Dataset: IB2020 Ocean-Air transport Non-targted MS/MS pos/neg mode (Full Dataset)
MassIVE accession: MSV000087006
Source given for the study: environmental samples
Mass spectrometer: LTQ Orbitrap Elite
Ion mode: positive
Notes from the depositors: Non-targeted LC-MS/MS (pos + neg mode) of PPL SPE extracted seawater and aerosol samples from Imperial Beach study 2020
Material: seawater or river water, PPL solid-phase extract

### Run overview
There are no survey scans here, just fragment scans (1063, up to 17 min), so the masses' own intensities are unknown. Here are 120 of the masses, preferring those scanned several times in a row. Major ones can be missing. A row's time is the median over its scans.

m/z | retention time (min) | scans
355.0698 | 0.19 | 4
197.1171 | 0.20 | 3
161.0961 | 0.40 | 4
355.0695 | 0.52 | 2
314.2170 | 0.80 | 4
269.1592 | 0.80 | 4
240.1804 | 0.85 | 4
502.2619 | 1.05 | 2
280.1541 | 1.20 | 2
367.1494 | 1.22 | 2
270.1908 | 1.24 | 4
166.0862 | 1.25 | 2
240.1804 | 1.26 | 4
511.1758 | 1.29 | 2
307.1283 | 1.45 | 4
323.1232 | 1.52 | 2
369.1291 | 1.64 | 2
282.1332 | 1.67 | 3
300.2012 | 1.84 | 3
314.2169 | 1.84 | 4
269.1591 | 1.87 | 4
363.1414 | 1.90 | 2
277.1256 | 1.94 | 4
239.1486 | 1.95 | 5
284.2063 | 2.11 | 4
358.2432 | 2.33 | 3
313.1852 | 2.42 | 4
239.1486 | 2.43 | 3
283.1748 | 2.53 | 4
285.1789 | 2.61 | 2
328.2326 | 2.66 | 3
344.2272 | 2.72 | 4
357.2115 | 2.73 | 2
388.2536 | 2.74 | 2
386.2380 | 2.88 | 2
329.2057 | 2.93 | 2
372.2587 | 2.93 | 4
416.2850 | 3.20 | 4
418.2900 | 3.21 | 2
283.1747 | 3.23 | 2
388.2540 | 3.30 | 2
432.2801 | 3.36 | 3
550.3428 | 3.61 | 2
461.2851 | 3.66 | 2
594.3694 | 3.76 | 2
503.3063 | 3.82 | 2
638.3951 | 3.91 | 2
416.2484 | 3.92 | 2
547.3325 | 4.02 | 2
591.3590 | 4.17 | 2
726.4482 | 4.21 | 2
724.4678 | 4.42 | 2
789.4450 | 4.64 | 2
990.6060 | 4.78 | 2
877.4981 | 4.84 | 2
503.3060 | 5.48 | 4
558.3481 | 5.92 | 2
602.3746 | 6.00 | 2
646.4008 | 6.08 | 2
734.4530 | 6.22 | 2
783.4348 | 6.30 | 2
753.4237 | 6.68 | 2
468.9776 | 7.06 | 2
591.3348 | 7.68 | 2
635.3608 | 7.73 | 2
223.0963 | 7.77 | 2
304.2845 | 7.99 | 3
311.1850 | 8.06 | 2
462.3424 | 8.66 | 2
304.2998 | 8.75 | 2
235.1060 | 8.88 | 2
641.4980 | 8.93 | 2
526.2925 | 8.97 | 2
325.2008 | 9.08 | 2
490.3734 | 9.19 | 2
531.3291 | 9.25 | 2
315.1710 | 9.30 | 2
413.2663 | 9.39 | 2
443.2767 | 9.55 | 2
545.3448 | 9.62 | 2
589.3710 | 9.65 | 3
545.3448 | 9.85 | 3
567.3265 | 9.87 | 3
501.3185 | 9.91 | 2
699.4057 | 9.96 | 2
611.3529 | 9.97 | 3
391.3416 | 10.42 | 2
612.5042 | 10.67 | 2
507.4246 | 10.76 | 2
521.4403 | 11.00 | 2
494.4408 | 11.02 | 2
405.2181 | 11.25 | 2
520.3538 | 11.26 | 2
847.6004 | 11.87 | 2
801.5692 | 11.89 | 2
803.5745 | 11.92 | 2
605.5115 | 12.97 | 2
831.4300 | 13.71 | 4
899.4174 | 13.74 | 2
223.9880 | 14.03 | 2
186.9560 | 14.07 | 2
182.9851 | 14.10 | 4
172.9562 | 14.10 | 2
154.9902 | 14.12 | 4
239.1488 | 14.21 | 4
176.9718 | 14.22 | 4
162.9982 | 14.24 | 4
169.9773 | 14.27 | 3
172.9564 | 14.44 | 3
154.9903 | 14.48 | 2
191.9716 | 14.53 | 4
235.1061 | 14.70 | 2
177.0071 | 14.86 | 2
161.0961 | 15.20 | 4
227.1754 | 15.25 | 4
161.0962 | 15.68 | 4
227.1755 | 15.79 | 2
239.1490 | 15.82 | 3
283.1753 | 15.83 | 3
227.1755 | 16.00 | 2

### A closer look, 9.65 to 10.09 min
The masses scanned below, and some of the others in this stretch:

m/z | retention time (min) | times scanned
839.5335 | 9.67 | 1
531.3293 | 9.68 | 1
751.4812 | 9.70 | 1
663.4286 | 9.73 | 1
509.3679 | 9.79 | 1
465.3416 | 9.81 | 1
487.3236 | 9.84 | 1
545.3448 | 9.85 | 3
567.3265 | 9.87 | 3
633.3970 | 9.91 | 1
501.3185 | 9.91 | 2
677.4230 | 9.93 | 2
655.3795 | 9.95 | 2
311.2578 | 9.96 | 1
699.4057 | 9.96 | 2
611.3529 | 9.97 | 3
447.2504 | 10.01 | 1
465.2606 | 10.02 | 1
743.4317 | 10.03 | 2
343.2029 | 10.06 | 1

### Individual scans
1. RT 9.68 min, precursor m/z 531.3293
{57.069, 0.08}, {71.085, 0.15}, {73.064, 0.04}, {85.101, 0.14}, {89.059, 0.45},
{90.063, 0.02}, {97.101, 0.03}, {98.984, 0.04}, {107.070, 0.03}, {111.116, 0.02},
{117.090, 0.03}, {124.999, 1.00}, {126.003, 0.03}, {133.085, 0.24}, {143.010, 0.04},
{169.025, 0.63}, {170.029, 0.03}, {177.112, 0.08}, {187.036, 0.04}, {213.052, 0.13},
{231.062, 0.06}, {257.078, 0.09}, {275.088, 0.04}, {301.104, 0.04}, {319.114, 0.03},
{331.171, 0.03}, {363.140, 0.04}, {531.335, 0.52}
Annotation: By mass alone: 89.059 C4H9O2+, 85.101 C6H13+, 71.085 C5H11+, 57.069 C4H9+. Tentative formulas, best first: C29H48NaO7+, score 0.29.

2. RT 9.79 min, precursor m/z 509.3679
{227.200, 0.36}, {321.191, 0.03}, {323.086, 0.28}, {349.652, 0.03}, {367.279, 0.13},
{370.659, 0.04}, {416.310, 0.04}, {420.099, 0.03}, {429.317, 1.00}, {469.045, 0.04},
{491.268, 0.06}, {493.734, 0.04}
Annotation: Composition C26H53O9+; not identified further. A better scan would help confirm this.

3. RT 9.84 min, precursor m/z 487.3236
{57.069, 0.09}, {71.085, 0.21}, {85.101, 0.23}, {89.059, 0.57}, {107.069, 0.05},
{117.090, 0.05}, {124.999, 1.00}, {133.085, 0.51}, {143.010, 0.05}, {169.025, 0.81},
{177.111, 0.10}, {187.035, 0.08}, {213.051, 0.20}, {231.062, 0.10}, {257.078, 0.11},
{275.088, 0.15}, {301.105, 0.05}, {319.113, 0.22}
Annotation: Tentative formulas, best first: C24H48NaO8+, score 0.50. Top candidate: [M+Na]+ of C24H48O8. If C24H48NaO8+: assigned ions: 177.111 C8H17O4+, 117.090 C6H13O2+, 107.069 C4H11O3+, 89.059 C4H9O2+, 85.101 C6H13+, 71.085 C5H11+, 57.069 C4H9+.

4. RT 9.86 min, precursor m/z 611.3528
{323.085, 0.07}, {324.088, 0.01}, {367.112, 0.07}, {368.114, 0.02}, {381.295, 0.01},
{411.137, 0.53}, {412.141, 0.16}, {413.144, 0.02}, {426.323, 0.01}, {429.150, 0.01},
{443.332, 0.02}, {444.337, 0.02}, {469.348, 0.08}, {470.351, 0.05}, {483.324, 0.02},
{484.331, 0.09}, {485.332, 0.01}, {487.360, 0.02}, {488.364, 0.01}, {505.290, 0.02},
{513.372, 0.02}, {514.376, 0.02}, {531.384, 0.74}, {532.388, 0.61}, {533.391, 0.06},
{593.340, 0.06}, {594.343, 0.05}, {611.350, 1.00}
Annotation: Ion formula probably C27H57NaO11P+.
Candidates for C27H57O11P [M+Na]+, with the chance of each:
CCCCCCCCCCCCCOCCOCCOCCOCCOCCOCCOCCOP(=O)(O)O (in silico): 0.14
none of these: 0.86
Peak assignments:
367.112 = C12H25NaO9P+
411.137 = C14H29NaO10P+
469.348 = C25H50NaO6+
531.384 = C27H56NaO8+ (HPO3 lost)
593.340 = C27H55NaO10P+ (H2O lost)
611.350 = C27H57NaO11P+ (precursor)

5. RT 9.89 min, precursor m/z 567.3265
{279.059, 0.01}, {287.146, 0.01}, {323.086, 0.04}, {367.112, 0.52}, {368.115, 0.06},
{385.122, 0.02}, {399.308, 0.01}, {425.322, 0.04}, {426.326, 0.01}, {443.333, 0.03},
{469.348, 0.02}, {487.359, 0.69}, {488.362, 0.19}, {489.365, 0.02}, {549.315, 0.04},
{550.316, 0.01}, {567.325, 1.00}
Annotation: Ion formula probably C25H53NaO10P+.
Candidates for C25H53O10P [M+Na]+, with the chance of each:
CCCCCCCCCCCCCOCCOCCOCCOCCOCCOCCOP(=O)(O)O: 0.33
CC(C)CCCCCCCCCCOCCOCCOCCOCCOCCOCCOP(=O)(O)O: 0.05
none of these: 0.62
Peak assignments:
323.086 = C10H21NaO8P+
367.112 = C12H25NaO9P+
425.322 = C23H46NaO5+
487.359 = C25H52NaO7+ (HPO3 lost)
549.315 = C25H51NaO9P+ (H2O lost)
567.325 = C25H53NaO10P+ (precursor)

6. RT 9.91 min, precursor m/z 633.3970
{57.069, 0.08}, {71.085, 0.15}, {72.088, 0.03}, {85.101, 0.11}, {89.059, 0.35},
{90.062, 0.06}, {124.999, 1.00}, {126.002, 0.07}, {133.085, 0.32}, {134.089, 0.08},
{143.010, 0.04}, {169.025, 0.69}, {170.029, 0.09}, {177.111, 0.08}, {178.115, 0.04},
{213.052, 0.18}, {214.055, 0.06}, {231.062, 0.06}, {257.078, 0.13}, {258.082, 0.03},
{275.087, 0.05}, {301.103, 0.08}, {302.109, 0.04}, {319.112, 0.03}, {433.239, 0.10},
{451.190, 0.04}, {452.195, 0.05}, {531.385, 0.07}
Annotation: By mass alone: 89.059 C4H9O2+, 85.101 C6H13+, 71.085 C5H11+, 57.069 C4H9+.

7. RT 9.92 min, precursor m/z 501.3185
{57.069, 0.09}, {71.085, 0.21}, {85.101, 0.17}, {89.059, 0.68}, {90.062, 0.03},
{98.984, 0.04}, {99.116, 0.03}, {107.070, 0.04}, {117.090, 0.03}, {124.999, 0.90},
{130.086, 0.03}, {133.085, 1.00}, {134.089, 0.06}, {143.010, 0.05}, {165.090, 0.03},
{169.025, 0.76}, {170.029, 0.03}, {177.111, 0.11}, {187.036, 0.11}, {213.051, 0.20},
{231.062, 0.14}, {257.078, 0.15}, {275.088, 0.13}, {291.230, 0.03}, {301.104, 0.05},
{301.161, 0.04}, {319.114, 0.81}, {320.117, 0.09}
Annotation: Tentatively CCCCCCCCCCCCCOCCOCCOCCOCCOCCOP(=O)(O)O or a related isomer (C23H49O9P, [M+H]+). Class: Organic phosphoric acids and derivatives.
Candidates for C23H49O9P [M+H]+, with the chance of each:
CCCCCCCCCCCCCOCCOCCOCCOCCOCCOP(=O)(O)O: 0.21
none of these: 0.79
Peak assignments:
57.069 = C4H9+
71.085 = C5H11+
85.101 = C6H13+
89.059 = C4H9O2+
107.070 = C4H11O3+
124.999 = C2H6O4P+
143.010 = C2H8O5P+
169.025 = C4H10O5P+
177.111 = C8H17O4+
187.036 = C4H12O6P+
213.051 = C6H14O6P+
231.062 = C6H16O7P+
257.078 = C8H18O7P+
275.088 = C8H20O8P+
301.104 = C10H22O8P+
319.114 = C10H24O9P+

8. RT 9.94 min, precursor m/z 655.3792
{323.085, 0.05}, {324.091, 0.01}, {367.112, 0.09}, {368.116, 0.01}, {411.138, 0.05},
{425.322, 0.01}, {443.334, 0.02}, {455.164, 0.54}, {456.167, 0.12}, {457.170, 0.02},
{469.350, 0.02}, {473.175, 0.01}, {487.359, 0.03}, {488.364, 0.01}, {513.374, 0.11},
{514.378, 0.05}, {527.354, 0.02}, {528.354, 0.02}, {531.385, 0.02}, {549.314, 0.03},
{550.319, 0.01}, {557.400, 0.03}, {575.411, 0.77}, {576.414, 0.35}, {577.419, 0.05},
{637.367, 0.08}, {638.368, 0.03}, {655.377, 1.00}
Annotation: Precursor loses H2O to 637.367, HPO3 to 575.411.

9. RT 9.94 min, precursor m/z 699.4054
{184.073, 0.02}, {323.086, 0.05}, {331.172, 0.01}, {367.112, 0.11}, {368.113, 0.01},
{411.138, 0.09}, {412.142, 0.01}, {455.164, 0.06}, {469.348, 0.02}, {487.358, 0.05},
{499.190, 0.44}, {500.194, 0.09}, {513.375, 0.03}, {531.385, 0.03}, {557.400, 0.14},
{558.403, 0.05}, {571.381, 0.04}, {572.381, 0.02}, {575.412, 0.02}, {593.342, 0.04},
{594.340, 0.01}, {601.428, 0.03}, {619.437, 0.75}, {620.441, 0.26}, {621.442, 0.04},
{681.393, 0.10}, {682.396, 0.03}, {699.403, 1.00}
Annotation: Tentatively CCCCCCCCCCCCCOCCOCCOCCOCCOCCOCCOCCOCCOCCOP(=O)(O)O or a related isomer (C31H65O13P, [M+Na]+).
Peak assignments:
323.086 = C10H21NaO8P+
367.112 = C12H25NaO9P+
411.138 = C14H29NaO10P+
455.164 = C16H33NaO11P+
487.358 = C25H52NaO7+
499.190 = C18H37NaO12P+
557.400 = C29H58NaO8+
619.437 = C31H64NaO10+ (HPO3 lost)
681.393 = C31H63NaO12P+ (H2O lost)
699.403 = C31H65NaO13P+ (precursor)

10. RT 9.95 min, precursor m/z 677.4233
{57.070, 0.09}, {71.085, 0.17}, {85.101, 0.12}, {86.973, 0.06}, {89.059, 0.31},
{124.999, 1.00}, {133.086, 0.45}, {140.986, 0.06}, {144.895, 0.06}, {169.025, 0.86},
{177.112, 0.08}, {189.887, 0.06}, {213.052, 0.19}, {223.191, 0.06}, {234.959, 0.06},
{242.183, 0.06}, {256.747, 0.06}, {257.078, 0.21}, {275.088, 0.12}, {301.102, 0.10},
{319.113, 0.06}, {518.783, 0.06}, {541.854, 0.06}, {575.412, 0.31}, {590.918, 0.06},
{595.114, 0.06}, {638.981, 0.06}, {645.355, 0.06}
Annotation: Comes out with scan 9, and the two masses fit one molecule, C31H65O13P, as [M+Na]+ there and [M+H]+ here. Tentatively CCCCCCCCCCCCCOCCOCCOCCOCCOCCOCCOCCOCCOCCOP(=O)(O)O or a related isomer (C31H65O13P, [M+H]+). Class: Organic phosphoric acids and derivatives.
Peak assignments:
57.070 = C4H9+
71.085 = C5H11+
85.101 = C6H13+
89.059 = C4H9O2+
124.999 = C2H6O4P+
169.025 = C4H10O5P+
177.112 = C8H17O4+
213.052 = C6H14O6P+
257.078 = C8H18O7P+
275.088 = C8H20O8P+
301.102 = C10H22O8P+
319.113 = C10H24O9P+
575.412 = C31H59O9+

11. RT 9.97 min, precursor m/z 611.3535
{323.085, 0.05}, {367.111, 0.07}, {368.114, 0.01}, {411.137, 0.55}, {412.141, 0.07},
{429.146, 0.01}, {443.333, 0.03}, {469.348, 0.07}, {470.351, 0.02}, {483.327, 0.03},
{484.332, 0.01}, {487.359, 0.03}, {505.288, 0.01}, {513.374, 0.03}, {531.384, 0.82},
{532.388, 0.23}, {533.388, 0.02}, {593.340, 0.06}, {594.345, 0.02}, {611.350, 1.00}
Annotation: Ion formula probably C27H57NaO11P+.
Candidates for C27H57O11P [M+Na]+, with the chance of each:
CCCCCCCCCCCCCOCCOCCOCCOCCOCCOCCOCCOP(=O)(O)O (in silico): 0.14
none of these: 0.86
Peak assignments:
323.085 = C10H21NaO8P+
367.111 = C12H25NaO9P+
411.137 = C14H29NaO10P+
469.348 = C25H50NaO6+
531.384 = C27H56NaO8+ (HPO3 lost)
593.340 = C27H55NaO10P+ (H2O lost)
611.350 = C27H57NaO11P+ (precursor)

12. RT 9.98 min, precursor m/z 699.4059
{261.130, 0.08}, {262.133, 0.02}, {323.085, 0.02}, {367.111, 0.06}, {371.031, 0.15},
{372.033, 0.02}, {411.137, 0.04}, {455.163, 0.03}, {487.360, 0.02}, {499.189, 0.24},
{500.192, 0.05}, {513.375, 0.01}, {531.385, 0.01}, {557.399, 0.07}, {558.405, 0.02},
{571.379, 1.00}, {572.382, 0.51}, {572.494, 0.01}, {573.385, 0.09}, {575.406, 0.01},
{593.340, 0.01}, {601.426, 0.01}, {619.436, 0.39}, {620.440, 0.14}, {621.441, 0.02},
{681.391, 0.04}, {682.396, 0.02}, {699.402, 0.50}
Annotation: Ion formula probably C31H65NaO13P+. A better scan would help confirm this.
Candidates for C31H65O13P [M+Na]+, with the chance of each:
CCCCCCCCCCCCCOCCOCCOCCOCCOCCOCCOCCOCCOCCOP(=O)(O)O: 0.34
none of these: 0.66
Peak assignments:
261.130 = C10H22NaO6+
411.137 = C14H29NaO10P+
499.189 = C18H37NaO12P+
557.399 = C29H58NaO8+
619.436 = C31H64NaO10+ (HPO3 lost)
681.391 = C31H63NaO12P+ (H2O lost)
699.402 = C31H65NaO13P+ (precursor)

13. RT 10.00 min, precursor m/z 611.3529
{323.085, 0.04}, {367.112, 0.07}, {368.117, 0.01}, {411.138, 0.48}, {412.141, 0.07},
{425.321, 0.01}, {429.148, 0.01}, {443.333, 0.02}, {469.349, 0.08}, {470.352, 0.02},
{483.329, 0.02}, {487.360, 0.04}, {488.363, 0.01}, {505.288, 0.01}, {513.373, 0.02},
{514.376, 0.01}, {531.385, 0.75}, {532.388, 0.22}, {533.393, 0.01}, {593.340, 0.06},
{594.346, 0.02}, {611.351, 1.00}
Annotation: Ion formula probably C27H57NaO11P+.
Candidates for C27H57O11P [M+Na]+, with the chance of each:
CCCCCCCCCCCCCOCCOCCOCCOCCOCCOCCOCCOP(=O)(O)O (in silico): 0.14
none of these: 0.86
Peak assignments:
323.085 = C10H21NaO8P+
367.112 = C12H25NaO9P+
411.138 = C14H29NaO10P+
469.349 = C25H50NaO6+
487.360 = C25H52NaO7+
531.385 = C27H56NaO8+ (HPO3 lost)
593.340 = C27H55NaO10P+ (H2O lost)
611.351 = C27H57NaO11P+ (precursor)

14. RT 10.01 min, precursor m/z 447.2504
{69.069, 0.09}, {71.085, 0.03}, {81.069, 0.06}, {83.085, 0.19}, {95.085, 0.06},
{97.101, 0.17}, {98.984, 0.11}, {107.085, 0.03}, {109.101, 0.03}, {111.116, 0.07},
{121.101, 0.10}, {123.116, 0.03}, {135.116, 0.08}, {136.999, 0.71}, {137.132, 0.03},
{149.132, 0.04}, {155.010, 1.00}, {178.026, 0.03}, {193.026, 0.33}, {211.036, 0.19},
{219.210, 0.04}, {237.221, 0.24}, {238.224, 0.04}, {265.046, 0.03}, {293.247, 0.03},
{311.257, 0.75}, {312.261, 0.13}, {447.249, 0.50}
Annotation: Ion formula probably C22H40O7P+. Class: Glycerophospholipids.
Peak assignments:
69.069 = C5H9+
81.069 = C6H9+
83.085 = C6H11+
95.085 = C7H11+
97.101 = C7H13+
98.984 = H4O4P+
111.116 = C8H15+
121.101 = C9H13+
135.116 = C10H15+
136.999 = C3H6O4P+
155.010 = C3H8O5P+
193.026 = C6H10O5P+
211.036 = C6H12O6P+
219.210 = C16H27+
237.221 = C16H29O+
311.257 = C19H35O3+
447.249 = C22H40O7P+ (precursor)

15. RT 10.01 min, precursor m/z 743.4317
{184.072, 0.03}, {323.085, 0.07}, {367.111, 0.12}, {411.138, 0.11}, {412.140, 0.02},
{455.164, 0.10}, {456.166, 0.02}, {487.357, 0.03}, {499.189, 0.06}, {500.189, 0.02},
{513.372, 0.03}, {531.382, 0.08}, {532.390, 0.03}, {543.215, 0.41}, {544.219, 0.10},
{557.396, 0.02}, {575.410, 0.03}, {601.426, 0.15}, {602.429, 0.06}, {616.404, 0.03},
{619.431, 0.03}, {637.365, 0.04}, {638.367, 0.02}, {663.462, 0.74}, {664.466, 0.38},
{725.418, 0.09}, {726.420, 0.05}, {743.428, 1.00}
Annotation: Ion C34H58ClF2N10O4+; neutral C34H57ClF2N10O4, RDBE 10; structure open.
Peak assignments:
499.189 = C23H30ClF2N4O4+
543.215 = C23H32ClF2N7O4+•
663.462 = C33H57F2N10O2+ (CHClO2 lost)
664.466 = C33H58F2N10O2+•
725.418 = C34H56ClF2N10O3+ (H2O lost)
743.428 = C34H58ClF2N10O4+ (precursor)

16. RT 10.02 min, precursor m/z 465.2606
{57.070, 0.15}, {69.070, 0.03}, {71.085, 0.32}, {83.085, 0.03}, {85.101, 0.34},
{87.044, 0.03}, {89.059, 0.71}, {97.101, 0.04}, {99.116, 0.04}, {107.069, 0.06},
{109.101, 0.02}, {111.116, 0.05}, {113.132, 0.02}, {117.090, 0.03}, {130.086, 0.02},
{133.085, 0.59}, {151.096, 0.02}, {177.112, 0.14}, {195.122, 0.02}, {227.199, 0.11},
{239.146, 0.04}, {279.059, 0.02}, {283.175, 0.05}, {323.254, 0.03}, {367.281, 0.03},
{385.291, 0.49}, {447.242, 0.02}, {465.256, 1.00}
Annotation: By mass alone: 111.116 C8H15+, 107.069 C4H11O3+, 99.116 C7H15+, 97.101 C7H13+, 89.059 C4H9O2+, 85.101 C6H13+, 71.085 C5H11+, 57.070 C4H9+.

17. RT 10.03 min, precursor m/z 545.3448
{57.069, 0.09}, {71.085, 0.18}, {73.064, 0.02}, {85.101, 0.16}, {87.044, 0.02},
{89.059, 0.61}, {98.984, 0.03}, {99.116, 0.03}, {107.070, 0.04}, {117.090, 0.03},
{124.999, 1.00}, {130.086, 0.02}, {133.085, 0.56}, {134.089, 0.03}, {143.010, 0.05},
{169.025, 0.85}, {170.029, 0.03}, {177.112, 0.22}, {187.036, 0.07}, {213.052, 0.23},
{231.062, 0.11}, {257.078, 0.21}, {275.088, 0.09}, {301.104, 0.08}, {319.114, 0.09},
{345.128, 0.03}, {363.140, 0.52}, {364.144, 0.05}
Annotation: Tentatively CCCCCCCCCCCCCOCCOCCOCCOCCOCCOCCOP(=O)(O)O or a related isomer (C25H53O10P, [M+H]+). Class: Organic phosphoric acids and derivatives.
Candidates for C25H53O10P [M+H]+, with the chance of each:
CCCCCCCCCCCCCOCCOCCOCCOCCOCCOCCOP(=O)(O)O: 0.18
CC(C)CCCCCCCCCCOCCOCCOCCOCCOCCOCCOP(=O)(O)O: 0.08
none of these: 0.74
Peak assignments:
57.069 = C4H9+
71.085 = C5H11+
85.101 = C6H13+
89.059 = C4H9O2+
107.070 = C4H11O3+
124.999 = C2H6O4P+
143.010 = C2H8O5P+
169.025 = C4H10O5P+
177.112 = C8H17O4+
187.036 = C4H12O6P+
213.052 = C6H14O6P+
231.062 = C6H16O7P+
257.078 = C8H18O7P+
275.088 = C8H20O8P+
301.104 = C10H22O8P+
319.114 = C10H24O9P+
363.140 = C12H28O10P+

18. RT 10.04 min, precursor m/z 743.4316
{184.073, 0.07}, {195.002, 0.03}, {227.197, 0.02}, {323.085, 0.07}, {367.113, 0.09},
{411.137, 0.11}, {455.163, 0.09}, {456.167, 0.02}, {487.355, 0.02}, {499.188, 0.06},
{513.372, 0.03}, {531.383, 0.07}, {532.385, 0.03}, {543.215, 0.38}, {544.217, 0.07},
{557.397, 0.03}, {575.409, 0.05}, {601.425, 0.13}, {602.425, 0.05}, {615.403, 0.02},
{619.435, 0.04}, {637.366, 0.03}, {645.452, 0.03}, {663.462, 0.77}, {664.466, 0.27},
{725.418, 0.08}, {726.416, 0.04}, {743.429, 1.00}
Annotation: Precursor loses H2O to 725.418, HPO3 to 663.462.

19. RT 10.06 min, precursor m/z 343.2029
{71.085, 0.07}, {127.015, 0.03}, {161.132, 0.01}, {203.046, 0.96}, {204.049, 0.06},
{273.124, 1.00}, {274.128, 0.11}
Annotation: Likely formula C18H31O4P ([M+H]+, ion C18H32O4P+). Class: Organic phosphoric acids and derivatives.
Candidates for C18H31O4P [M+H]+, with the chance of each:
CCC(C)(C)c1ccc(OP(=O)(OC)OC)c(C(C)(C)CC)c1 (in silico): 0.20
none of these: 0.80
Peak assignments:
71.085 = C5H11+
203.046 = C8H12O4P+
273.124 = C13H22O4P+ (C5H10 lost)

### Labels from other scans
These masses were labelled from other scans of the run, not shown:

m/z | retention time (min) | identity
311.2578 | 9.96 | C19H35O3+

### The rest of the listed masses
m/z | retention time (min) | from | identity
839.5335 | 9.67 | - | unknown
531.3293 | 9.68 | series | probably a PEG-type polymer or detergent, one of a series 44.026 Da apart in neutral mass
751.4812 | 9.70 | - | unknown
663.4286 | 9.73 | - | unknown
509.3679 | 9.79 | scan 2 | probably C26H53O9+
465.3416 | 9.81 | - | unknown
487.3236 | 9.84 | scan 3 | unknown
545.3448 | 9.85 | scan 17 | tentatively CCCCCCCCCCCCCOCCOCCOCCOCCOCCOCCOP(=O)(O)O or an isomer, C25H53O10P [M+H]+, usually a lab contaminant
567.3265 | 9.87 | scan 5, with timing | probably [M+Na]+ of the molecule that gives 545.3448 (tentatively CCCCCCCCCCCCCOCCOCCOCCOCCOCCOCCOP(=O)(O)O or an isomer), usually a lab contaminant
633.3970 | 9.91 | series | probably a PEG-type polymer or detergent, one of a series 44.026 Da apart in neutral mass
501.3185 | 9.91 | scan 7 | tentatively CCCCCCCCCCCCCOCCOCCOCCOCCOCCOP(=O)(O)O or an isomer, C23H49O9P [M+H]+, usually a lab contaminant
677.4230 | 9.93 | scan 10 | tentatively CCCCCCCCCCCCCOCCOCCOCCOCCOCCOCCOCCOCCOCCOP(=O)(O)O or an isomer, C31H65O13P [M+H]+, usually a lab contaminant
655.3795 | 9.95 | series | probably a PEG-type polymer or detergent, one of a series 44.026 Da apart in neutral mass
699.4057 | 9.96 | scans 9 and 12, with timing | probably [M+Na]+ of the molecule that gives 677.4230 (C31H65O13P), usually a lab contaminant
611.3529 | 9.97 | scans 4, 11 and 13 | tentatively C27H57NaO11P+, in a PEG-type series, so probably a contaminant
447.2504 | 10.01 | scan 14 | tentatively C22H40O7P+
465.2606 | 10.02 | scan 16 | unknown
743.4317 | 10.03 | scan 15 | C34H58ClF2N10O4+
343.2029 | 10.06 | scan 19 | probably C18H31O4P [M+H]+

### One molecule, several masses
- At 9.85 min, 2 masses probably come from one molecule, tentatively CCCCCCCCCCCCCOCCOCCOCCOCCOCCOCCOP(=O)(O)O or an isomer (C25H53O10P), usually a lab contaminant: 545.3448 [M+H]+ and 567.3265 [M+Na]+.
- At 9.93 min, 2 masses probably come from one molecule, tentatively CCCCCCCCCCCCCOCCOCCOCCOCCOCCOCCOCCOCCOCCOP(=O)(O)O or an isomer (C31H65O13P), usually a lab contaminant: 677.4230 [M+H]+ and 699.4057 [M+Na]+.